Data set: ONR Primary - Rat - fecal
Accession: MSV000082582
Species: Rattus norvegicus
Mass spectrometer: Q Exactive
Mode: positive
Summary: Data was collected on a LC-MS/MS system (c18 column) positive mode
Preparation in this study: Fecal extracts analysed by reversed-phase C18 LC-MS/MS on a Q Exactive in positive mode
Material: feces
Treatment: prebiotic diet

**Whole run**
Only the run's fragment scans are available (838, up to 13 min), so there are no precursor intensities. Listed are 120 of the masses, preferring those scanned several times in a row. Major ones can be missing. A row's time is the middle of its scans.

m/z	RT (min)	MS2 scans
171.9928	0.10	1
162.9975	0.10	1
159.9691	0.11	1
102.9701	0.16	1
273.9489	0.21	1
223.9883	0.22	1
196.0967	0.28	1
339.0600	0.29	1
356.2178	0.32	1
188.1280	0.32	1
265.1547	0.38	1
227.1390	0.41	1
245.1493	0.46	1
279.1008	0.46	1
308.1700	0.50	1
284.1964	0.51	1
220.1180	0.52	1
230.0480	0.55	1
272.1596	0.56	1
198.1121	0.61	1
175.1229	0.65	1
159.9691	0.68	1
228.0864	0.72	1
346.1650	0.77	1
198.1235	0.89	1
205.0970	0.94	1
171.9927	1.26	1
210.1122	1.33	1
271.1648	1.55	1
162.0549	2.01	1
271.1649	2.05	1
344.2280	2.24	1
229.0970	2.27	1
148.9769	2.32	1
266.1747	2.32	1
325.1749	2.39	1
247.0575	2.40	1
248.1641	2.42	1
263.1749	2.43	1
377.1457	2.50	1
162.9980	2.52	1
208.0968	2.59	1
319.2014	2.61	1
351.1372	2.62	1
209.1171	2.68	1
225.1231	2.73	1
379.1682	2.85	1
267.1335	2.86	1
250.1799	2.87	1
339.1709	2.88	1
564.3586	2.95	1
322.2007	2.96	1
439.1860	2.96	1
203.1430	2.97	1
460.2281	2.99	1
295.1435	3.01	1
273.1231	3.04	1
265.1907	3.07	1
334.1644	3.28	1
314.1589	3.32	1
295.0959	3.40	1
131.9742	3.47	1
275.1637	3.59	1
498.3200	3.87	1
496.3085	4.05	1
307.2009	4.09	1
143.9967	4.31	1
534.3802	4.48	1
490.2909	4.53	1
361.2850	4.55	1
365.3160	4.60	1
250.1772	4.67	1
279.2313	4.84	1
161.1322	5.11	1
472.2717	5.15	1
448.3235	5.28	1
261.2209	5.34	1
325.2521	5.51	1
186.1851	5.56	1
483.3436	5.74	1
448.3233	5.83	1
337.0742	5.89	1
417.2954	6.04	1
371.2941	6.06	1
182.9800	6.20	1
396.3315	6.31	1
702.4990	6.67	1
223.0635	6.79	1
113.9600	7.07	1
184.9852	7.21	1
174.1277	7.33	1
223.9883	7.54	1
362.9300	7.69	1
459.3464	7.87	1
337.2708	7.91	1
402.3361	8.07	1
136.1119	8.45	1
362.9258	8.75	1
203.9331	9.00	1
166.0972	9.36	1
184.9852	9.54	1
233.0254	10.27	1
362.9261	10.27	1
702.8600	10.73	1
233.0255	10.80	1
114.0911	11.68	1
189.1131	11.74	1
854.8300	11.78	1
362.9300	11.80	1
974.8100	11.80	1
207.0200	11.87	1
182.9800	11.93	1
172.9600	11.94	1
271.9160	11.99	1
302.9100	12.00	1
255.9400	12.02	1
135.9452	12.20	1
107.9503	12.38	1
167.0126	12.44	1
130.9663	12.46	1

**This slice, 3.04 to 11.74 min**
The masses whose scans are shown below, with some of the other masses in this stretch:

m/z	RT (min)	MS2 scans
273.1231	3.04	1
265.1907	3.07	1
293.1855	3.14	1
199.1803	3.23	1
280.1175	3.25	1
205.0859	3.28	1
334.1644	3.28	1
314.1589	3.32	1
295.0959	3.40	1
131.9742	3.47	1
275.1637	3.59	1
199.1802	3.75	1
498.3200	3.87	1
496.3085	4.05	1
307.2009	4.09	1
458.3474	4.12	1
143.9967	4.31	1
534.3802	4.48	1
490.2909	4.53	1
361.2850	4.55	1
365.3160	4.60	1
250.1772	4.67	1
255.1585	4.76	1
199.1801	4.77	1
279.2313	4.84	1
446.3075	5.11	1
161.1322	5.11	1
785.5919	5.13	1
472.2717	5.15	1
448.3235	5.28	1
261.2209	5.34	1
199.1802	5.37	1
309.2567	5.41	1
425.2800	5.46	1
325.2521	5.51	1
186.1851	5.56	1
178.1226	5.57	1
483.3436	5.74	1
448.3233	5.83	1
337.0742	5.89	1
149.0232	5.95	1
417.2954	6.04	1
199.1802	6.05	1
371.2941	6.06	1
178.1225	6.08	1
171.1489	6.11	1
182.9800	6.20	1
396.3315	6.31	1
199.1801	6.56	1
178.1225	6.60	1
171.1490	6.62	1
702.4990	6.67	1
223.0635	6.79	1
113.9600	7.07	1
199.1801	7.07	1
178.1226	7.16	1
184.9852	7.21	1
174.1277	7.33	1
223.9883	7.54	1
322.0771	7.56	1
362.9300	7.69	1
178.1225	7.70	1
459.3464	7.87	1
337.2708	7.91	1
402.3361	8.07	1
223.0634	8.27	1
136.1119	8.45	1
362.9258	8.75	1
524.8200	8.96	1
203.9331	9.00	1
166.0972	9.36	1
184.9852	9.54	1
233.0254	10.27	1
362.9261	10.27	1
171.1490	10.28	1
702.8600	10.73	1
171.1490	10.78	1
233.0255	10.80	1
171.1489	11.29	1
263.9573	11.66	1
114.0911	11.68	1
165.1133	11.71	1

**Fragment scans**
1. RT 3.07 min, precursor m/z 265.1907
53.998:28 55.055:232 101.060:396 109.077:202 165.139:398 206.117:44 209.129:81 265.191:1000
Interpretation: Best ion formula, uncertain: C15H25N2O2+. Confidence 0.63.

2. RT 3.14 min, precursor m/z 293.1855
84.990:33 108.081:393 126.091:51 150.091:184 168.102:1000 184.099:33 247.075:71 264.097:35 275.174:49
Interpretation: Ion formula C16H25N2O3+; adduct and structure open. Confidence 0.98.

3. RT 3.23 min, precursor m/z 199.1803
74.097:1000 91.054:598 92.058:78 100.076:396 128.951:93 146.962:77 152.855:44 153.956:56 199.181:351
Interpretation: Likely formula C11H22N2O ([M+H]+, ion C11H23N2O+). Confidence 0.91. Class: Organic carbonic acids and derivatives.
Ranked candidates for C11H22N2O [M+H]+: 3-cyclohexyl-1,1-diethylurea, CCN(CC)C(=O)NC1CCCCC1 (0.18); something else (0.82)

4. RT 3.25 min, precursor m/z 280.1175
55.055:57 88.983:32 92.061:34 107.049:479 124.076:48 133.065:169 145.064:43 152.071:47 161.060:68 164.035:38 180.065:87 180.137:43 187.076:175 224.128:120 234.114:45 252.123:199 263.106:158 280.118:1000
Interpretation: Ion formula C14H18NO5+; adduct and structure open. Confidence 0.96.

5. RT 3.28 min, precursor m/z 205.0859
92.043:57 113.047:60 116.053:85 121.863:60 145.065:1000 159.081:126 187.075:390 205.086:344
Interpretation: Ion formula C12H13O3+; adduct and structure open. Confidence 1.00.

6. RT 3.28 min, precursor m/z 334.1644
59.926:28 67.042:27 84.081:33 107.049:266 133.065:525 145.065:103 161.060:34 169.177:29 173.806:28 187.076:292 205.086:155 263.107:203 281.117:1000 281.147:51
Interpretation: Likely formula C18H20O5 ([M+NH4]+, ion C18H24NO5+). Confidence 0.97.

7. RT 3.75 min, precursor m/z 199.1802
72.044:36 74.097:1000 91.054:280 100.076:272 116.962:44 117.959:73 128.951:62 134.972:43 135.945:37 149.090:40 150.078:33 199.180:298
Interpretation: Likely formula C11H22N2O ([M+H]+, ion C11H23N2O+). Confidence 0.91. Class: Organic carbonic acids and derivatives.
Ranked candidates for C11H22N2O [M+H]+: 3-cyclohexyl-1,1-diethylurea, CCN(CC)C(=O)NC1CCCCC1 (0.20); something else (0.80)

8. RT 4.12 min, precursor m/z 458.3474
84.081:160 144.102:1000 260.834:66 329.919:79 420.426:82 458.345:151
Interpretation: Small ions: 144.102 C7H14NO2+, 84.081 C5H10N+. Commonly read as 84.081 (lysine or pipecolate immonium), though other structures fit. Ranked ion formulas (unconfirmed): C25H48NO6+ 0.47.

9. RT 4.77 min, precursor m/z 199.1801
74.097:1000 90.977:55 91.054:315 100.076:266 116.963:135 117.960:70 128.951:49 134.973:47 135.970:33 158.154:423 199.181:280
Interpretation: Ion formula C11H23N2O+; adduct and structure open. Confidence 0.96. Class: Organic carbonic acids and derivatives.

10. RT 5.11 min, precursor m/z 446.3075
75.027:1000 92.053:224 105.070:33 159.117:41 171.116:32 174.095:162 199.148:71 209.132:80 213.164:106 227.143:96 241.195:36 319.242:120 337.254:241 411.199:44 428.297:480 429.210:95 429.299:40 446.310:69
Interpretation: Losses from the precursor: H2O to 428.297. Likely formula C27H47NO4S ([M+H-2H2O]+, ion C27H44NO2S+). Confidence 0.82.
Ranked candidates for C27H47NO4S [M+H-2H2O]+: CSCCNC(=O)CCC(C)C1CCC2C3C(O)CC4CC(O)CCC4(C)C3CC(O)C12C (0.51); something else (0.49)

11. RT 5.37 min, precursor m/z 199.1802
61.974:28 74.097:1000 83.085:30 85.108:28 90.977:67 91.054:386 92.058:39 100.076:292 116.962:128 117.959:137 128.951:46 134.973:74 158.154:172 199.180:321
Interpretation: Likely formula C11H22N2O ([M+H]+, ion C11H23N2O+). Confidence 0.92. Class: Organic carbonic acids and derivatives.
Ranked candidates for C11H22N2O [M+H]+: 3-cyclohexyl-1,1-diethylurea, CCN(CC)C(=O)NC1CCCCC1 (0.38); something else (0.62)

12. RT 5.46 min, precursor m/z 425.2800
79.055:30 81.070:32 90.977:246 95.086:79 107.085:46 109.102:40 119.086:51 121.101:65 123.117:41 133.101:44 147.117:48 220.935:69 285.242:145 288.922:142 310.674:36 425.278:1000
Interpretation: Small ions: 147.117 C11H15+, 121.101 C9H13+, 119.086 C9H11+, 107.085 C8H11+, 95.086 C7H11+.

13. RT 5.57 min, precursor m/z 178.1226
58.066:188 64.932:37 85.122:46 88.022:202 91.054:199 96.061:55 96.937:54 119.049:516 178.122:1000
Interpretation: Ion formula C11H16NO+; adduct and structure open. Confidence 1.00.
Ranked candidates for C11H16NO [M]+: (3-formylphenyl)methyl-trimethylazanium, C[N+](C)(C)Cc1cccc(C=O)c1 (0.17); (2-formylphenyl)methyl-trimethylazanium, C[N+](C)(C)Cc1ccccc1C=O (0.17); trimethyl(phenacyl)azanium, C[N+](C)(C)CC(=O)c1ccccc1 (0.16); (4-formylphenyl)methyl-trimethylazanium, C[N+](C)(C)Cc1ccc(C=O)cc1 (0.04); something else (0.46)

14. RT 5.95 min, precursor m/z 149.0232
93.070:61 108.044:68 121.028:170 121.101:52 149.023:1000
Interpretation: Losses from the precursor: CO to 121.028. Ion formula C8H5O3+; adduct and structure open.

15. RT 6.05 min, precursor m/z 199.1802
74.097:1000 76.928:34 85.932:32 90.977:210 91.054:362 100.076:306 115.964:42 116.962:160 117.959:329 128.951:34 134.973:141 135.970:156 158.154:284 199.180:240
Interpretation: Likely formula C11H22N2O ([M+H]+, ion C11H23N2O+). Confidence 0.93. Class: Organic carbonic acids and derivatives.
Ranked candidates for C11H22N2O [M+H]+: 3-cyclohexyl-1,1-diethylurea, CCN(CC)C(=O)NC1CCCCC1 (0.38); something else (0.62)

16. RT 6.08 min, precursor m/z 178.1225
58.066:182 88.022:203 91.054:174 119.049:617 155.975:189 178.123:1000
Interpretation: Ion formula C11H16NO+; adduct and structure open. Confidence 1.00.
Ranked candidates for C11H16NO [M]+: trimethyl(phenacyl)azanium, C[N+](C)(C)CC(=O)c1ccccc1 (0.23); (3-formylphenyl)methyl-trimethylazanium, C[N+](C)(C)Cc1cccc(C=O)c1 (0.18); (2-formylphenyl)methyl-trimethylazanium, C[N+](C)(C)Cc1ccccc1C=O (0.17); (4-formylphenyl)methyl-trimethylazanium, C[N+](C)(C)Cc1ccc(C=O)cc1 (0.04); something else (0.38)

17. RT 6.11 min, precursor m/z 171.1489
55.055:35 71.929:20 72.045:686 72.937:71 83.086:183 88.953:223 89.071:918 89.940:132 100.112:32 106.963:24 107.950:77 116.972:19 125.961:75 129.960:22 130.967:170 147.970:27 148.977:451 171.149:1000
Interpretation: Ion formula C9H19N2O+; adduct and structure open. Confidence 0.96.
Ranked candidates for C9H18N2O [M+H]+: 3-Cyclohexyl-1,1-dimethylurea, CN(C)C(=O)NC1CCCCC1 (0.38); something else (0.62)

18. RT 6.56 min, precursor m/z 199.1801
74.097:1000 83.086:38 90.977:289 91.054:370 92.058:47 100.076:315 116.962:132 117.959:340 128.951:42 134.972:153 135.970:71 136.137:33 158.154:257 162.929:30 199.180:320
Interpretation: Likely formula C11H22N2O ([M+H]+, ion C11H23N2O+). Confidence 0.93. Class: Organic carbonic acids and derivatives.
Ranked candidates for C11H22N2O [M+H]+: 3-cyclohexyl-1,1-diethylurea, CCN(CC)C(=O)NC1CCCCC1 (0.38); something else (0.62)

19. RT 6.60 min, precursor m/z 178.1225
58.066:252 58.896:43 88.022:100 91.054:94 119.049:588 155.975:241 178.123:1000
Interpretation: Ion formula C11H16NO+; adduct and structure open. Confidence 1.00.
Ranked candidates for C11H16NO [M]+: trimethyl(phenacyl)azanium, C[N+](C)(C)CC(=O)c1ccccc1 (0.23); (3-formylphenyl)methyl-trimethylazanium, C[N+](C)(C)Cc1cccc(C=O)c1 (0.18); (2-formylphenyl)methyl-trimethylazanium, C[N+](C)(C)Cc1ccccc1C=O (0.17); (4-formylphenyl)methyl-trimethylazanium, C[N+](C)(C)Cc1ccc(C=O)cc1 (0.04); something else (0.38)

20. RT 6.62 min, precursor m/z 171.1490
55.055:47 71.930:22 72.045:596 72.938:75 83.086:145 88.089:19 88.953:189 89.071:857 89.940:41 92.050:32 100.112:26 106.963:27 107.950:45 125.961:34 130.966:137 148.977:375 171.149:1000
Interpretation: Ion formula C9H19N2O+; adduct and structure open. Confidence 0.96.
Ranked candidates for C9H18N2O [M+H]+: 3-Cyclohexyl-1,1-dimethylurea, CN(C)C(=O)NC1CCCCC1 (0.38); something else (0.62)

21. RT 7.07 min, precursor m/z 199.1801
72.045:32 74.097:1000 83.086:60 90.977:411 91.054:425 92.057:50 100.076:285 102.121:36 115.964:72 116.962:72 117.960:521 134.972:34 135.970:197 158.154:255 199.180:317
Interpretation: Likely formula C11H22N2O ([M+H]+, ion C11H23N2O+). Confidence 0.94. Class: Organic carbonic acids and derivatives.
Ranked candidates for C11H22N2O [M+H]+: 3-cyclohexyl-1,1-diethylurea, CCN(CC)C(=O)NC1CCCCC1 (0.38); something else (0.62)

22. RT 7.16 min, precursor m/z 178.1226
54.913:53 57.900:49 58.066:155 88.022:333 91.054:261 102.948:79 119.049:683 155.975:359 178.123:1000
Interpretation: Ion formula C11H16NO+; adduct and structure open. Confidence 1.00.
Ranked candidates for C11H16NO [M]+: trimethyl(phenacyl)azanium, C[N+](C)(C)CC(=O)c1ccccc1 (0.23); (3-formylphenyl)methyl-trimethylazanium, C[N+](C)(C)Cc1cccc(C=O)c1 (0.18); (2-formylphenyl)methyl-trimethylazanium, C[N+](C)(C)Cc1ccccc1C=O (0.17); (4-formylphenyl)methyl-trimethylazanium, C[N+](C)(C)Cc1ccc(C=O)cc1 (0.04); something else (0.38)

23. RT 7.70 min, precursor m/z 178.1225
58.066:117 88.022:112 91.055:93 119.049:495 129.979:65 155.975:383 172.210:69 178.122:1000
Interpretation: Ion formula C11H16NO+; adduct and structure open. Confidence 1.00.
Ranked candidates for C11H16NO [M]+: trimethyl(phenacyl)azanium, C[N+](C)(C)CC(=O)c1ccccc1 (0.23); (3-formylphenyl)methyl-trimethylazanium, C[N+](C)(C)Cc1cccc(C=O)c1 (0.18); (2-formylphenyl)methyl-trimethylazanium, C[N+](C)(C)Cc1ccccc1C=O (0.17); (4-formylphenyl)methyl-trimethylazanium, C[N+](C)(C)Cc1ccc(C=O)cc1 (0.04); something else (0.38)

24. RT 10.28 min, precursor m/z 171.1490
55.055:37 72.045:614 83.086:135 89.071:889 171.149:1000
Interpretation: Likely formula C9H18N2O ([M+H]+, ion C9H19N2O+). Confidence 0.91.
Ranked candidates for C9H18N2O [M+H]+: 3-Cyclohexyl-1,1-dimethylurea, CN(C)C(=O)NC1CCCCC1 (0.28); something else (0.72)

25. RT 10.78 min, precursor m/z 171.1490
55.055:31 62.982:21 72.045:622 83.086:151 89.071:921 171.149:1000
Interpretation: Likely formula C9H18N2O ([M+H]+, ion C9H19N2O+). Confidence 0.90.
Ranked candidates for C9H18N2O [M+H]+: 3-Cyclohexyl-1,1-dimethylurea, CN(C)C(=O)NC1CCCCC1 (0.28); something else (0.72)

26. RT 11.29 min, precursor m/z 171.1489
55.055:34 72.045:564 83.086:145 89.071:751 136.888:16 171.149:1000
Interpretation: Likely formula C9H18N2O ([M+H]+, ion C9H19N2O+). Confidence 0.90.
Ranked candidates for C9H18N2O [M+H]+: 3-Cyclohexyl-1,1-dimethylurea, CN(C)C(=O)NC1CCCCC1 (0.28); something else (0.72)

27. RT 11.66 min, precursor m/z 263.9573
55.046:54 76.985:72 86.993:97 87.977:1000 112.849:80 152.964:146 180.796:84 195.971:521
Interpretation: Likely inorganic or metal-containing ion. Confidence 0.80.

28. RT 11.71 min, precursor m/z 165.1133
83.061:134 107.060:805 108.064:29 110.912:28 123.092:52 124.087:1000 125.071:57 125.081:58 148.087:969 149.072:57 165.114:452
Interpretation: Ion formula C8H13N4+; adduct and structure open. Confidence 1.00.

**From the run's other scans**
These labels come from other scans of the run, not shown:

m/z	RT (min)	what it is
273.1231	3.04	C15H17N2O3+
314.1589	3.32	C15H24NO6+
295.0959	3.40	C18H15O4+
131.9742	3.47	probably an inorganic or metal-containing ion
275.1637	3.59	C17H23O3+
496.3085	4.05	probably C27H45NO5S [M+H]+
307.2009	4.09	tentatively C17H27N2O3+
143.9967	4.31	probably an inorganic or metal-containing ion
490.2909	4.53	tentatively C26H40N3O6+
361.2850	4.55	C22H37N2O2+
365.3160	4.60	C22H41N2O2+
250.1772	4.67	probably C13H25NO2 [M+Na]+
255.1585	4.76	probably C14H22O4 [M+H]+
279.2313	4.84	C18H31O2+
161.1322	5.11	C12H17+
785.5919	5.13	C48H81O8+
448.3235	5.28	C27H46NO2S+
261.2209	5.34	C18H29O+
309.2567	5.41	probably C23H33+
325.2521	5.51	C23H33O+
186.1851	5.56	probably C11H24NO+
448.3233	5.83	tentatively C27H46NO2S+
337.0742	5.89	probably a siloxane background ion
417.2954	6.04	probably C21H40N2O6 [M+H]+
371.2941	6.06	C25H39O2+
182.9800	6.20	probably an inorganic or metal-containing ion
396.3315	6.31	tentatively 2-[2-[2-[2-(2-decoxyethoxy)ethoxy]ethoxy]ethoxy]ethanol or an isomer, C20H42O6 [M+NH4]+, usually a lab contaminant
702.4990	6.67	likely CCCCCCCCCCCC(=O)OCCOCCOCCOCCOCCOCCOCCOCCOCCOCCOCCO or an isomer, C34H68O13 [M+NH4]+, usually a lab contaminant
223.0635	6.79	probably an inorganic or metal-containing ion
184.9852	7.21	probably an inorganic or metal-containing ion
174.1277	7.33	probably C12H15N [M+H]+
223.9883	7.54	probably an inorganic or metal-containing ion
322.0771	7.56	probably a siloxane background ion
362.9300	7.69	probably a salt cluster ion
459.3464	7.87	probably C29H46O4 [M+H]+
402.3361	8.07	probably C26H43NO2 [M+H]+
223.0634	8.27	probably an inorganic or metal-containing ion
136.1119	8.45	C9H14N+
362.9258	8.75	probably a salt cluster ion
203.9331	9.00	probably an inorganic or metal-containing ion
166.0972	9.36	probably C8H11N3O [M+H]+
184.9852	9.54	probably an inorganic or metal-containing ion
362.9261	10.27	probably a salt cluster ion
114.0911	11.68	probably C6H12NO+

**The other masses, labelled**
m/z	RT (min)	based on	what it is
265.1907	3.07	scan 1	tentatively C15H25N2O2+
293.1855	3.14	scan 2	C16H25N2O3+
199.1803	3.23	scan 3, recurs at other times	probably C11H22N2O [M+H]+ (perhaps background, or a peak's tail)
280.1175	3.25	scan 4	C14H18NO5+
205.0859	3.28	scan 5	C12H13O3+
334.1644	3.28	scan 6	probably C18H20O5 [M+NH4]+
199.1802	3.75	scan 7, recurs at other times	probably C11H22N2O [M+H]+ (perhaps background, or a peak's tail)
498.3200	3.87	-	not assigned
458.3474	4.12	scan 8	not assigned
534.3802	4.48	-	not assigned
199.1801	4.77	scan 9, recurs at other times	C11H23N2O+ (perhaps background, or a peak's tail)
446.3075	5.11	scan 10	probably C27H47NO4S [M+H-2H2O]+
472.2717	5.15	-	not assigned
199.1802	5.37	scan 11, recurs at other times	probably C11H22N2O [M+H]+ (perhaps background, or a peak's tail)
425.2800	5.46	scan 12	not assigned
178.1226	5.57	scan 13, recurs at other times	C11H16NO+ (perhaps background, or a peak's tail)
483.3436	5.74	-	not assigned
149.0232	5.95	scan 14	probably C8H5O3+
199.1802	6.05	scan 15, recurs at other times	probably C11H22N2O [M+H]+ (perhaps background, or a peak's tail)
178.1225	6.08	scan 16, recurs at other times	C11H16NO+ (perhaps background, or a peak's tail)
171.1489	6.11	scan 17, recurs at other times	C9H19N2O+ (perhaps background, or a peak's tail)
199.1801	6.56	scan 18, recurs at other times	probably C11H22N2O [M+H]+ (perhaps background, or a peak's tail)
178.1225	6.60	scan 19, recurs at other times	C11H16NO+ (perhaps background, or a peak's tail)
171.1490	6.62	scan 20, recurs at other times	C9H19N2O+ (perhaps background, or a peak's tail)
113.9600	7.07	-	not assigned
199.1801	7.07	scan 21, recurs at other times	probably C11H22N2O [M+H]+ (perhaps background, or a peak's tail)
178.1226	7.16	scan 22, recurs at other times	C11H16NO+ (perhaps background, or a peak's tail)
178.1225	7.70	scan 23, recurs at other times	C11H16NO+ (perhaps background, or a peak's tail)
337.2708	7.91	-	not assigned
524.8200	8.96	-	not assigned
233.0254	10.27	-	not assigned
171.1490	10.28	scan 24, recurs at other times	probably C9H18N2O [M+H]+ (perhaps background, or a peak's tail)
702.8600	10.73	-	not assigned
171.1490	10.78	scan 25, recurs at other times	probably C9H18N2O [M+H]+ (perhaps background, or a peak's tail)
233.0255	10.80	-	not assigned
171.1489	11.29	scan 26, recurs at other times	probably C9H18N2O [M+H]+ (perhaps background, or a peak's tail)
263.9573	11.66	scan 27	probably an inorganic or metal-containing ion
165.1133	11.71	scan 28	C8H13N4+